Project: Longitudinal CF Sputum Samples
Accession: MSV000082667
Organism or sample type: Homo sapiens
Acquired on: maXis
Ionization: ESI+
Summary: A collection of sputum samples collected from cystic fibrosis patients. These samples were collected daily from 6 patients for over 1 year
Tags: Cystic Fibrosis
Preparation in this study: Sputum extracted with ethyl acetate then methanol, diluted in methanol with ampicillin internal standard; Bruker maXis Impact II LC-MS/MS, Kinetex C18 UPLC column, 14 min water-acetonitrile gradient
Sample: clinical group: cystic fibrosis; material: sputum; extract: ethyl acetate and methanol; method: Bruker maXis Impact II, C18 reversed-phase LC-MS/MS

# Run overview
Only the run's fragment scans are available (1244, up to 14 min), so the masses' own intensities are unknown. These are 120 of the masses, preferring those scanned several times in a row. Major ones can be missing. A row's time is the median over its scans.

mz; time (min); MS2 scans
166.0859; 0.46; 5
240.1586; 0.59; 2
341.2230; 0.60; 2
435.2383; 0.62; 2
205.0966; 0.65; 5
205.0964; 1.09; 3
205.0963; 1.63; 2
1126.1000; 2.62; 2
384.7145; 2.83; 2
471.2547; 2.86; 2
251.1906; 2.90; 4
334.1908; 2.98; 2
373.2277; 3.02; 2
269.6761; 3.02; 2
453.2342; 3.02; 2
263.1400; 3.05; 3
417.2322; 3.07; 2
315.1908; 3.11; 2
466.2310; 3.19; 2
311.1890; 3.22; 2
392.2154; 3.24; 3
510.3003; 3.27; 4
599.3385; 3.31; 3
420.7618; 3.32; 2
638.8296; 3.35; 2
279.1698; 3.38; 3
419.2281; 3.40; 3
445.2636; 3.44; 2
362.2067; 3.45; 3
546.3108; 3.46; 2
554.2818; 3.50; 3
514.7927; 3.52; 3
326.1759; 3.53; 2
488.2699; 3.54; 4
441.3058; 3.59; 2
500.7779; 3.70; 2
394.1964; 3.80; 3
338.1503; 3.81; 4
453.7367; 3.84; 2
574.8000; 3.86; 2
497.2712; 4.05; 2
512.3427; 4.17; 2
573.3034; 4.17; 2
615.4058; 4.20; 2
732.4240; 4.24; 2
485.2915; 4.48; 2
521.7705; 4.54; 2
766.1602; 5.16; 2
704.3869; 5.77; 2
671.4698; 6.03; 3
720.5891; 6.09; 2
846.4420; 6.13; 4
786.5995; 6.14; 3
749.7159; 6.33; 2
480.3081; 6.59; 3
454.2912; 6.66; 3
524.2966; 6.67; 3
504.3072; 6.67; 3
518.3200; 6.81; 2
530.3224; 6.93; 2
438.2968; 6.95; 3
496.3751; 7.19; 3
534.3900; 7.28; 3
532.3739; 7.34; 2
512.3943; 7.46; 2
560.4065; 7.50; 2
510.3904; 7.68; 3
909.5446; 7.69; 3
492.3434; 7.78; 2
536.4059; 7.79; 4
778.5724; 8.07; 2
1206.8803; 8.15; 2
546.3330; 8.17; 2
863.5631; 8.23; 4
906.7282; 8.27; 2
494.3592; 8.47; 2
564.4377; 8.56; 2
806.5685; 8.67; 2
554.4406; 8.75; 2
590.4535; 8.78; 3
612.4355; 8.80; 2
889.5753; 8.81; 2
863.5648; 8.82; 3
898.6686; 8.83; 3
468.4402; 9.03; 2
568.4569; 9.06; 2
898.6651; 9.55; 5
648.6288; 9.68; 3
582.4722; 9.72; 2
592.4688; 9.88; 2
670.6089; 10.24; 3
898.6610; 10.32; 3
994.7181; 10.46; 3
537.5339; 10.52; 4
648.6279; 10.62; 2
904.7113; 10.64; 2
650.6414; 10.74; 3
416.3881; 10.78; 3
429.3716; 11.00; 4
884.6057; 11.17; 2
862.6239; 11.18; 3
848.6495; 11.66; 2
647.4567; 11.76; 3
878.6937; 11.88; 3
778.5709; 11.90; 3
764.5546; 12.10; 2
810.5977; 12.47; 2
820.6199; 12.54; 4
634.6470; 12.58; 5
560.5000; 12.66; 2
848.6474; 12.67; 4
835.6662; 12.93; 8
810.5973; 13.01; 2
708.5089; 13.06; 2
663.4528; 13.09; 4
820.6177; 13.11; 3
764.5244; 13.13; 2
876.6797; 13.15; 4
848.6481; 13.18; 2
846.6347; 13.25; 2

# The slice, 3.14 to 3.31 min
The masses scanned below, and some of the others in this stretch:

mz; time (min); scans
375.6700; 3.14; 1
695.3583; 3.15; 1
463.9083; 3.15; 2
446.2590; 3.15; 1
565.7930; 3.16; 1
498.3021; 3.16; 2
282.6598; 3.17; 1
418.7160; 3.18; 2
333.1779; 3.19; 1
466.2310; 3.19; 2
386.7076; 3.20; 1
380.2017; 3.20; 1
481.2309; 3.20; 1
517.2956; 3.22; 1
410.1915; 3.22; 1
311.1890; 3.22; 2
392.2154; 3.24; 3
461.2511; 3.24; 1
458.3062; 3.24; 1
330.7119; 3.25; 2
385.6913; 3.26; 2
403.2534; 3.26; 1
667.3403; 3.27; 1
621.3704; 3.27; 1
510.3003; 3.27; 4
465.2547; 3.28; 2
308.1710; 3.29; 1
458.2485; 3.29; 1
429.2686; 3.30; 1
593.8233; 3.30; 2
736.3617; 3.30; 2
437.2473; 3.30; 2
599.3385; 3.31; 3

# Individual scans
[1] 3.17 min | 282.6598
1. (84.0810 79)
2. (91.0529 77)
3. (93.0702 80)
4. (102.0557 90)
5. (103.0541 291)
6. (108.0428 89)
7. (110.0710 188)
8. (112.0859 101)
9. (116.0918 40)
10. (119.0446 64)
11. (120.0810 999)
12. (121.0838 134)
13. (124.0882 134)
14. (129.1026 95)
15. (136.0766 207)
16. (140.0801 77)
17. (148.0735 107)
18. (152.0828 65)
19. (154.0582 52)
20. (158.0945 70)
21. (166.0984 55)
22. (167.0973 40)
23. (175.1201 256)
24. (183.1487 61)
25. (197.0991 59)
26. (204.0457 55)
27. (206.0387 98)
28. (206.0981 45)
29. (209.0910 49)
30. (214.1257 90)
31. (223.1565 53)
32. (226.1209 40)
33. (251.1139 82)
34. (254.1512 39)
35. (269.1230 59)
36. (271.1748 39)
Formula: undetermined. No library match.

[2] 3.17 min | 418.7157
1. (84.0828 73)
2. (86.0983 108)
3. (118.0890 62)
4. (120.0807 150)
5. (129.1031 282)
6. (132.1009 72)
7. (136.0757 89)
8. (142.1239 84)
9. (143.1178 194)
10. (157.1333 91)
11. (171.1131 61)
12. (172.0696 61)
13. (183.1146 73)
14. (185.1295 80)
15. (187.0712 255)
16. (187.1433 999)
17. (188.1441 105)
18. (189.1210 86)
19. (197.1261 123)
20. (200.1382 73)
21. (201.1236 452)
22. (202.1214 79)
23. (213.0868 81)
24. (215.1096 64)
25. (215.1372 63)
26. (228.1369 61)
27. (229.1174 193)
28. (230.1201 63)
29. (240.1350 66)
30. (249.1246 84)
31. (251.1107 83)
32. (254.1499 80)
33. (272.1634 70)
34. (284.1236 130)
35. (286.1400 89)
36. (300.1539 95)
Low-mass fragments fit 157.1333 C8H17N2O+, 143.1178 C7H15N2O+, 136.0757 C8H10NO+, 120.0807 C8H10N+. Formula: undetermined. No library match.

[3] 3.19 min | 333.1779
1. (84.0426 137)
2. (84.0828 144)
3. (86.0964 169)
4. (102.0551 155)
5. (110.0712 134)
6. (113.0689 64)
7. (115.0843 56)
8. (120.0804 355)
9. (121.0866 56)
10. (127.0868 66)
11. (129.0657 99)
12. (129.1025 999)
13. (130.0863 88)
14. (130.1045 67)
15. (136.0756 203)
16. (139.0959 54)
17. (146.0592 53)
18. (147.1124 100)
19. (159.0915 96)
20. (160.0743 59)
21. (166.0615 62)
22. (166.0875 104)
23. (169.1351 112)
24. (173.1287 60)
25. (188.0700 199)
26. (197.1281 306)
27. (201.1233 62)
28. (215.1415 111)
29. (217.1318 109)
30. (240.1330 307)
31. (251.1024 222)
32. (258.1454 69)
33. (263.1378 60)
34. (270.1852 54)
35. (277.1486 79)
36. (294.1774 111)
Low-mass fragments fit 147.1124 C6H15N2O2+, 136.0756 C8H10NO+, 130.0863 C6H12NO2+, 129.1025 C6H13N2O+, 129.0657 C5H9N2O2+, 127.0868 C6H11N2O+, 120.0804 C8H10N+, 110.0712 C5H8N3+, 102.0551 C4H8NO2+, 86.0964 C5H12N+. Commonly read as 136.0756 (tyrosine immonium), 120.0804 (phenylalanine immonium), 86.0964 (leucine or isoleucine immonium), though other structures fit. Formula: undetermined. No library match.

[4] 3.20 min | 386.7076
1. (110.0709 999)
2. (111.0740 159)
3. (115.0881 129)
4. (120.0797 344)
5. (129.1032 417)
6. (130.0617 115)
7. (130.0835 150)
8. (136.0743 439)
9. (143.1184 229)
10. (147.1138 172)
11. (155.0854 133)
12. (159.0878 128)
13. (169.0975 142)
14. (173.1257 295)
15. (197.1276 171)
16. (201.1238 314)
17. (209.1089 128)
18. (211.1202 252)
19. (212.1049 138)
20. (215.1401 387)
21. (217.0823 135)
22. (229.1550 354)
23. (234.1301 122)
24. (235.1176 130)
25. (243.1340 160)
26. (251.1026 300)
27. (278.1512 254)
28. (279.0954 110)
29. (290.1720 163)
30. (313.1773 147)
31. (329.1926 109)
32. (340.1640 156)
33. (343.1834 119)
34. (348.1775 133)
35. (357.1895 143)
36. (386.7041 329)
Low-mass fragments fit 155.0854 C12H11+, 110.0709 C5H8N3+. Commonly read as 110.0709 (histidine immonium), though other structures fit. Formula: undetermined. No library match.

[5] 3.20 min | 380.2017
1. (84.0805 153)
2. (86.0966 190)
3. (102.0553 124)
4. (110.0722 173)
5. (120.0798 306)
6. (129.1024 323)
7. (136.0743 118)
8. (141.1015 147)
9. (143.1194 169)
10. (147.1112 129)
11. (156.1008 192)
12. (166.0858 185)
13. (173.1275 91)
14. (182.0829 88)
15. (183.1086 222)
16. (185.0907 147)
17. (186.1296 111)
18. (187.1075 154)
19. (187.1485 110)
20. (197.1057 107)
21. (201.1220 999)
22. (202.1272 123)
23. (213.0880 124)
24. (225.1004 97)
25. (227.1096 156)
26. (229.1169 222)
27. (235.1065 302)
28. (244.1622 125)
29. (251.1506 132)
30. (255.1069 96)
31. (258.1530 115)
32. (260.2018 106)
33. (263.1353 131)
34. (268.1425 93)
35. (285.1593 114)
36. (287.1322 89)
Low-mass fragments fit 129.1024 C6H13N2O+, 120.0798 C8H10N+, 102.0553 C4H8NO2+, 86.0966 C5H12N+, 84.0805 C5H10N+. Commonly read as 120.0798 (phenylalanine immonium), 86.0966 (leucine or isoleucine immonium), 84.0805 (lysine or pipecolate immonium), though other structures fit. Formula: undetermined. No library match.

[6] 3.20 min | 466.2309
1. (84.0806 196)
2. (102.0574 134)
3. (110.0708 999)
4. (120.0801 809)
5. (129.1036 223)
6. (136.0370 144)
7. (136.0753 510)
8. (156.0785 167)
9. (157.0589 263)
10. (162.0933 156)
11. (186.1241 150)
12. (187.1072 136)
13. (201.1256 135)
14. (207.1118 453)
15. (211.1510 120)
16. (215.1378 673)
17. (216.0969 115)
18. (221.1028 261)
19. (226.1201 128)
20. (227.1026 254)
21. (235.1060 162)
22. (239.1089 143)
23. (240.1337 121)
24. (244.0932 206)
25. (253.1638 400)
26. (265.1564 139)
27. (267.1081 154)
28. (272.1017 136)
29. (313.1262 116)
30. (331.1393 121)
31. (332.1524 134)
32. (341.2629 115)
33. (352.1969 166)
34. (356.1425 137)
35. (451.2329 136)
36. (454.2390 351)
Low-mass fragments fit 136.0753 C8H10NO+, 120.0801 C8H10N+, 110.0708 C5H8N3+, 84.0806 C5H10N+. Commonly read as 136.0753 (tyrosine immonium), 120.0801 (phenylalanine immonium), 110.0708 (histidine immonium), though other structures fit. Formula: undetermined. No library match.

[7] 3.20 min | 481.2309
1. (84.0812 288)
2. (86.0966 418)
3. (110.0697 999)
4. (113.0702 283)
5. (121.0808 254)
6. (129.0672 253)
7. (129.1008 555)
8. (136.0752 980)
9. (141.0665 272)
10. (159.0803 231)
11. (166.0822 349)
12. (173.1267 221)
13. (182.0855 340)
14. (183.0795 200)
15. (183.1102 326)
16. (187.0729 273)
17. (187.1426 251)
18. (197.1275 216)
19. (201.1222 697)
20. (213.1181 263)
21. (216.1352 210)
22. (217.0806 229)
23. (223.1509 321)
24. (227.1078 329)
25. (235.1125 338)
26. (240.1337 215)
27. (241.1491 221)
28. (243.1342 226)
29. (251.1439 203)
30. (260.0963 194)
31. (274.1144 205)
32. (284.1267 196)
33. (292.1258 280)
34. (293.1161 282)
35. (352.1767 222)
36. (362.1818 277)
Low-mass fragments fit 136.0752 C8H10NO+, 113.0702 C5H9N2O+, 86.0966 C5H12N+, 84.0812 C5H10N+. Commonly read as 136.0752 (tyrosine immonium), 86.0966 (leucine or isoleucine immonium), 84.0812 (lysine or pipecolate immonium), though other structures fit. Formula: undetermined. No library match.

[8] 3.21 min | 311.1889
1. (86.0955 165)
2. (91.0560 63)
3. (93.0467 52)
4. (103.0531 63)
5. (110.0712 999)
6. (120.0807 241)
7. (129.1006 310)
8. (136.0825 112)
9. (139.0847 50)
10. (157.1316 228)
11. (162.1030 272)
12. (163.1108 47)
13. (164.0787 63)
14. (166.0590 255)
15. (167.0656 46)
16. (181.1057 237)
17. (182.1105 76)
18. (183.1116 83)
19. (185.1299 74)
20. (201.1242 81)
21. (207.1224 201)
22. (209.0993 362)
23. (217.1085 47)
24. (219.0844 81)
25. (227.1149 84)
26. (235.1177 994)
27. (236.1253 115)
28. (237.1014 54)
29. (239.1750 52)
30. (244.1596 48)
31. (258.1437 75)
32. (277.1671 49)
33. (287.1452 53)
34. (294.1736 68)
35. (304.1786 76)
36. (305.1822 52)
Low-mass fragments fit 120.0807 C8H10N+, 110.0712 C5H8N3+. Commonly read as 120.0807 (phenylalanine immonium), 110.0712 (histidine immonium), though other structures fit. Formula: undetermined. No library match.

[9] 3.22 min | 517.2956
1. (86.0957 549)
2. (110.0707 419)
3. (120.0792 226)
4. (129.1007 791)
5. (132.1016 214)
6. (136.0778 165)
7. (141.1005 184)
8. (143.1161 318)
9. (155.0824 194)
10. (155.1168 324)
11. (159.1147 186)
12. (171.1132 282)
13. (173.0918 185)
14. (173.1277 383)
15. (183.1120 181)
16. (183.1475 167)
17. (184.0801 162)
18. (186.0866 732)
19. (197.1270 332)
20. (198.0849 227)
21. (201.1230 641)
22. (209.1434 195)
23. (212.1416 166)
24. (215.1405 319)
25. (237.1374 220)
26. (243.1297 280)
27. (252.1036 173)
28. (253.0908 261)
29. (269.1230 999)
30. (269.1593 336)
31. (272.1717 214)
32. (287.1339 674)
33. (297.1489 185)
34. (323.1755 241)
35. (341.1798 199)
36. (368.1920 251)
Low-mass fragments fit 173.0918 C7H13N2O3+, 132.1016 C6H14NO2+, 110.0707 C5H8N3+, 86.0957 C5H12N+. Commonly read as 110.0707 (histidine immonium), 86.0957 (leucine or isoleucine immonium), though other structures fit. Formula: undetermined. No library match.

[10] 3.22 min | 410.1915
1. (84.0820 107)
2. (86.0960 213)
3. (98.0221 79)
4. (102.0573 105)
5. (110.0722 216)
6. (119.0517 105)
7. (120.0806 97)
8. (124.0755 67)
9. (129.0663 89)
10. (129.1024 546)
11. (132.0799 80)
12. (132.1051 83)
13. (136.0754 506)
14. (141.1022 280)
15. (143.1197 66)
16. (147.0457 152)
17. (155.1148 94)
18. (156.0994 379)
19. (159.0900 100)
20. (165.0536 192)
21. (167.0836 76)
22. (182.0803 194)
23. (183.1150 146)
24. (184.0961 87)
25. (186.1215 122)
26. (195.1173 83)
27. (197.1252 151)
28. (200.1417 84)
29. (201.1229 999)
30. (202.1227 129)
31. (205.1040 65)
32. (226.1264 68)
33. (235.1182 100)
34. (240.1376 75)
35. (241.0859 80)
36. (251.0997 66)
Ion C19H28N3O7+, likely [M+H]+ of C19H27N3O7; structure open. (p = 0.89).
Annotated peaks:
- m/z 86.0960 C5H12N+
- m/z 120.0806 C8H10N+
- m/z 124.0755 C7H10NO+
- m/z 129.0663 C5H9N2O2+
- m/z 129.1024 C6H13N2O+
- m/z 132.0799 C9H10N+
- m/z 136.0754 C8H10NO+
- m/z 141.1022 C7H13N2O+
- m/z 165.0536 C9H9O3+
- m/z 182.0803 C9H12NO3+
- m/z 184.0961 C9H14NO3+
- m/z 195.1173 C15H15+
- m/z 201.1229 C9H17N2O3+
- m/z 202.1227 C13H16NO+
- m/z 240.1376 C16H18NO+

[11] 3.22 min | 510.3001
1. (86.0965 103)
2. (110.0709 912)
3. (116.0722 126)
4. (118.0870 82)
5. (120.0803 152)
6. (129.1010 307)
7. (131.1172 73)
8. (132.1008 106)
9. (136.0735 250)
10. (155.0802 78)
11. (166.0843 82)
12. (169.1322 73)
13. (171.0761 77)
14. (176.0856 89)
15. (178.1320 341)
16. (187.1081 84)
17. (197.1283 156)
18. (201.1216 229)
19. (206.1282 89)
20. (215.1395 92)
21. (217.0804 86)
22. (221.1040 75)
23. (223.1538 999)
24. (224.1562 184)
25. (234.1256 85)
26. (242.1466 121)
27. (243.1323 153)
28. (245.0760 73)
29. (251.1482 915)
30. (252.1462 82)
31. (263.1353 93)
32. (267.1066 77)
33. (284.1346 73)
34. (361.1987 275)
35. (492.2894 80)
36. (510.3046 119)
Ion C23H40N7O6+, likely [M+H]+ of C23H39N7O6; structure open. (p = 0.86).
Annotated peaks:
- m/z 86.0965 C5H12N+
- m/z 110.0709 C5H8N3+
- m/z 120.0803 C8H10N+
- m/z 131.1172 C6H15N2O+
- m/z 132.1008 C6H14NO2+
- m/z 171.0761 C7H11N2O3+
- m/z 187.1081 C8H15N2O3+
- m/z 197.1283 C10H17N2O2+
- m/z 206.1282 C11H16N3O+
- m/z 215.1395 C10H19N2O3+
- m/z 223.1538 C10H23O5+
- m/z 243.1323 C9H17N5O3+•
- m/z 245.0760 C9H13N2O6+
- m/z 251.1482 C11H23O6+
- m/z 263.1353 C9H19N4O5+
- m/z 284.1346 C11H18N5O4+
- m/z 510.3046 C23H40N7O6+ (precursor)

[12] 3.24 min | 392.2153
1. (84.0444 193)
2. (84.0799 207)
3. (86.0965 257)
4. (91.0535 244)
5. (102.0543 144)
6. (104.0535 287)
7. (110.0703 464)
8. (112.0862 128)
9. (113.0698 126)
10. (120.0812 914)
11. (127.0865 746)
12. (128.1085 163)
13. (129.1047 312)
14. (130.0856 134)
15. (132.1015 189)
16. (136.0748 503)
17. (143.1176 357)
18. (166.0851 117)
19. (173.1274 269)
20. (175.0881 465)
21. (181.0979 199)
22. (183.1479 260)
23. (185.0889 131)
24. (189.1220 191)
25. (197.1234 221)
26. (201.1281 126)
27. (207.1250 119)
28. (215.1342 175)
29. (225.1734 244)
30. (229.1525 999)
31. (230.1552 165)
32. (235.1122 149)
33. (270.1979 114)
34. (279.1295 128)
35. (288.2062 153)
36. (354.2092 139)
Ion C20H30N3O5+, likely [M+H]+ of C20H29N3O5; structure open. This scan alone may not settle the call. (p = 0.70).
Structure candidates for C20H29N3O5 [M+H]+, most likely first:
- Tyr-Pro-Ile, CCC(C)C(NC(=O)C1CCCN1C(=O)C(N)Cc1ccc(O)cc1)C(=O)O: 0.15
- Tyr-Pro-Leu, CC(C)CC(NC(=O)C1CCCN1C(=O)C(N)Cc1ccc(O)cc1)C(=O)O: 0.08
- something else: 0.77
Annotated peaks:
- m/z 84.0444 C4H6NO+
- m/z 84.0799 C5H10N+
- m/z 86.0965 C5H12N+
- m/z 91.0535 C7H7+
- m/z 102.0543 C4H8NO2+
- m/z 110.0703 C5H8N3+
- m/z 112.0862 C5H10N3+
- m/z 113.0698 C5H9N2O+
- m/z 120.0812 C8H10N+
- m/z 127.0865 C6H11N2O+
- m/z 130.0856 C6H12NO2+
- m/z 132.1015 C6H14NO2+
- m/z 136.0748 C8H10NO+
- m/z 143.1176 C7H15N2O+
- m/z 166.0851 C9H12NO2+
- m/z 173.1274 C8H17N2O2+
- m/z 183.1479 C10H19N2O+
- m/z 189.1220 C8H17N2O3+
- m/z 207.1250 C12H17NO2+•
- m/z 235.1122 C17H15O+
- m/z 270.1979 C19H26O+•
- m/z 288.2062 C17H26N3O+

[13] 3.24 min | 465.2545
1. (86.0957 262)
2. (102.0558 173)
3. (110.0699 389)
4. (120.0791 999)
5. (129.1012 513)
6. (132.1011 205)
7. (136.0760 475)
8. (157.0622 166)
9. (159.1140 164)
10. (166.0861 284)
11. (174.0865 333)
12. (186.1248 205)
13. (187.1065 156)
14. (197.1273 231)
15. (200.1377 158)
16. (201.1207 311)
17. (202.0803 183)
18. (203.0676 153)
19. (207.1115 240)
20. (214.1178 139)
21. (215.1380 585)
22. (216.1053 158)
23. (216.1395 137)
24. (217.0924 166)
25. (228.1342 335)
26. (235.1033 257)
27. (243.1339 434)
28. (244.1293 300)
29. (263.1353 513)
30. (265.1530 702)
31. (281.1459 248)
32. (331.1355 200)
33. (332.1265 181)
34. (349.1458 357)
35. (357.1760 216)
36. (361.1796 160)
Low-mass fragments fit 174.0865 C6H12N3O3+, 136.0760 C8H10NO+, 86.0957 C5H12N+. Commonly read as 136.0760 (tyrosine immonium), 86.0957 (leucine or isoleucine immonium), though other structures fit. Formula: undetermined. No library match.

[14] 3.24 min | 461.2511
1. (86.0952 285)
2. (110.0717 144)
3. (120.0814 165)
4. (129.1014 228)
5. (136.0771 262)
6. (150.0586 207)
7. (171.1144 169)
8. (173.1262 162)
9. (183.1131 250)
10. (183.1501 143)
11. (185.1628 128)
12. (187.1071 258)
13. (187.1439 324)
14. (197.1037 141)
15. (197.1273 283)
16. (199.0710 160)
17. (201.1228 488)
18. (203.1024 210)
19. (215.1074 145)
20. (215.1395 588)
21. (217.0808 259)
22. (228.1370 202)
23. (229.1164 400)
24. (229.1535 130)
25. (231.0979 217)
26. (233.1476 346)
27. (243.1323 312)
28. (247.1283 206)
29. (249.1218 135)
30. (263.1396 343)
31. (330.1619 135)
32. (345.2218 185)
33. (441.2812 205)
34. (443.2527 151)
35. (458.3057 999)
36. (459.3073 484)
Formula: undetermined. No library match.

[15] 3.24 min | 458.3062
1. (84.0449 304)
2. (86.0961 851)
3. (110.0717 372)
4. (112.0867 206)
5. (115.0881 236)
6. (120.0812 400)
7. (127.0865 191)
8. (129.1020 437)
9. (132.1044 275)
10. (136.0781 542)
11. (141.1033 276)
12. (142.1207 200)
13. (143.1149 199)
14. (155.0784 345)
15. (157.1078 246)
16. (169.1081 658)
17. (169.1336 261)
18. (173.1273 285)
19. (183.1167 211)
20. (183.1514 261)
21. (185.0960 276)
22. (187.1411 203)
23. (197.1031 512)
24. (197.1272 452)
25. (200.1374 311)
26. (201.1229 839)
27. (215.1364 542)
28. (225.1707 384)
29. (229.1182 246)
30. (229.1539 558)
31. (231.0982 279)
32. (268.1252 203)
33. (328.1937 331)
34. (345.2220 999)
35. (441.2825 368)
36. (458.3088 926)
Low-mass fragments fit 169.1336 C9H17N2O+, 169.1081 C7H13N4O+, 157.1078 C6H13N4O+, 129.1020 C6H13N2O+, 127.0865 C6H11N2O+, 120.0812 C8H10N+, 112.0867 C5H10N3+, 86.0961 C5H12N+, 84.0449 C4H6NO+. Commonly read as 120.0812 (phenylalanine immonium), 86.0961 (leucine or isoleucine immonium), 84.0449 (glutamate or glutamine fragment), though other structures fit. Formula: undetermined. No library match.

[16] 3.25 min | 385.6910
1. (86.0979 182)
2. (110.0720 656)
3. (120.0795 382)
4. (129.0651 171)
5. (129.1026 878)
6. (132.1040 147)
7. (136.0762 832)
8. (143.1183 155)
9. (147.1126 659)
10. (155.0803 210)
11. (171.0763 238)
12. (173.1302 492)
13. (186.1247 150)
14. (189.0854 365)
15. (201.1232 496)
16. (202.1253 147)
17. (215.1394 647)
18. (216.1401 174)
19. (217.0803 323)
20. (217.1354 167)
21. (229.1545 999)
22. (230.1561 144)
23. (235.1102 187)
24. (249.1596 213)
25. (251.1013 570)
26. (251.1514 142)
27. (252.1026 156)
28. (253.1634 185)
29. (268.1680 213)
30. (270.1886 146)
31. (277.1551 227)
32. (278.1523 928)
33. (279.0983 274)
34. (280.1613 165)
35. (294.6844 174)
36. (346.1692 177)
Low-mass fragments fit 171.0763 C7H11N2O3+, 147.1126 C6H15N2O2+, 129.1026 C6H13N2O+, 129.0651 C5H9N2O2+. Formula: undetermined. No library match.

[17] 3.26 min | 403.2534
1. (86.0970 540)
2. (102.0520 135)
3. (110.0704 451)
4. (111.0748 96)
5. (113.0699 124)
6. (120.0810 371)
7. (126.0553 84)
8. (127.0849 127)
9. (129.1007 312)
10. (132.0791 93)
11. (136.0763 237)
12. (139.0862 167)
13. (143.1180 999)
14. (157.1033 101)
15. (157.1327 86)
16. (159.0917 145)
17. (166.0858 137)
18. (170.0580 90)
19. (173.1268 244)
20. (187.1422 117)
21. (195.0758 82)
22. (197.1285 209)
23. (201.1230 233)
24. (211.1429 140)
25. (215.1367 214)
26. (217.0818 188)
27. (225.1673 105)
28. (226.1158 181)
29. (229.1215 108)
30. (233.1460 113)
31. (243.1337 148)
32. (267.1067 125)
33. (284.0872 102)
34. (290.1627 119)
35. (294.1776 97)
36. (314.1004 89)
Best ion formula, uncertain: C18H35N4O6+. This scan alone may not settle the call. (p = 0.65).
Annotated peaks:
- m/z 86.0970 C5H12N+
- m/z 110.0704 C5H8N3+
- m/z 113.0699 C5H9N2O+
- m/z 120.0810 C8H10N+
- m/z 126.0553 C6H8NO2+
- m/z 136.0763 C8H10NO+
- m/z 139.0862 C7H11N2O+
- m/z 143.1180 C7H15N2O+
- m/z 157.1327 C8H17N2O+
- m/z 159.0917 C10H11N2+
- m/z 166.0858 C9H12NO2+
- m/z 195.0758 C9H11N2O3+
- m/z 197.1285 C10H17N2O2+
- m/z 201.1230 C9H17N2O3+
- m/z 211.1429 C11H19N2O2+
- m/z 217.0818 C8H13N2O5+
- m/z 229.1215 C15H17O2+
- m/z 243.1337 C11H19N2O4+
- m/z 290.1627 C16H22N2O3+•

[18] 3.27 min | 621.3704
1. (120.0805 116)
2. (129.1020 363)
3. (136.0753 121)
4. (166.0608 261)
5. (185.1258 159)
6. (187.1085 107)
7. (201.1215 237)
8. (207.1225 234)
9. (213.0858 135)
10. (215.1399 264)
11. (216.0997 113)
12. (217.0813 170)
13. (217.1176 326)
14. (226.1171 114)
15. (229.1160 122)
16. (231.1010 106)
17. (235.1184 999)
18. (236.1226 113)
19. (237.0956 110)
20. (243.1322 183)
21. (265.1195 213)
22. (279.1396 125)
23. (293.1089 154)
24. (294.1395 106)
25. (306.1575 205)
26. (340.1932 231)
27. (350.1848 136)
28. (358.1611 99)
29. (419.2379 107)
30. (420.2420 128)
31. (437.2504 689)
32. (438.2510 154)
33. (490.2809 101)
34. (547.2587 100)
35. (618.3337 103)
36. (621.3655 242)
Ion C29H49N8O7+, likely [M+H]+ of C29H48N8O7; structure open. This scan alone may not settle the call. (p = 0.86).
Annotated peaks:
- m/z 120.0805 C8H10N+
- m/z 129.1020 C6H13N2O+
- m/z 136.0753 C8H10NO+
- m/z 166.0608 C7H8N3O2+
- m/z 207.1225 C9H19O5+
- m/z 213.0858 C9H13N2O4+
- m/z 217.0813 C8H13N2O5+
- m/z 217.1176 C9H17N2O4+
- m/z 226.1171 C8H14N6O2+•
- m/z 231.1010 C14H15O3+
- m/z 235.1184 C11H15N4O2+
- m/z 237.0956 C9H17O7+
- m/z 243.1322 C9H17N5O3+•
- m/z 265.1195 C14H13N6+
- m/z 279.1396 C8H19N6O5+
- m/z 294.1395 C9H20N5O6+
- m/z 340.1932 C10H26N7O6+
- m/z 419.2379 C20H31N6O4+
- m/z 420.2420 C15H32N8O6+•
- m/z 437.2504 C20H33N6O5+
- m/z 621.3655 C29H49N8O7+ (precursor)

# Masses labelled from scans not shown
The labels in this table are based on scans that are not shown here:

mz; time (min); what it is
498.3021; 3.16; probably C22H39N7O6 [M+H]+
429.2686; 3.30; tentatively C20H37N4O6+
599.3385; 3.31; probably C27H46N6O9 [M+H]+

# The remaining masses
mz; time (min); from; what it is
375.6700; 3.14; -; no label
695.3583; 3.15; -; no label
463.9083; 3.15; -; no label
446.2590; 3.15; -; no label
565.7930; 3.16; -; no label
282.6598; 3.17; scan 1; no label
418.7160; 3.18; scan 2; no label
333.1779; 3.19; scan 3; no label
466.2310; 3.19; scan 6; no label
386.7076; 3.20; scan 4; no label
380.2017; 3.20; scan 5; no label
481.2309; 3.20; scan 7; no label
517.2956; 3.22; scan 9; no label
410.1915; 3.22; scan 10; probably C19H27N3O7 [M+H]+
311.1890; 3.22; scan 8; no label
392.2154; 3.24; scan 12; probably C20H29N3O5 [M+H]+
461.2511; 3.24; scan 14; no label
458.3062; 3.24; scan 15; no label
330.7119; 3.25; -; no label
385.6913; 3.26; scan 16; no label
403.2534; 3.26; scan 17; tentatively C18H35N4O6+
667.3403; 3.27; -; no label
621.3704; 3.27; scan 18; probably C29H48N8O7 [M+H]+
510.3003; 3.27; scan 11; probably C23H39N7O6 [M+H]+
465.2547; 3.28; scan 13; no label
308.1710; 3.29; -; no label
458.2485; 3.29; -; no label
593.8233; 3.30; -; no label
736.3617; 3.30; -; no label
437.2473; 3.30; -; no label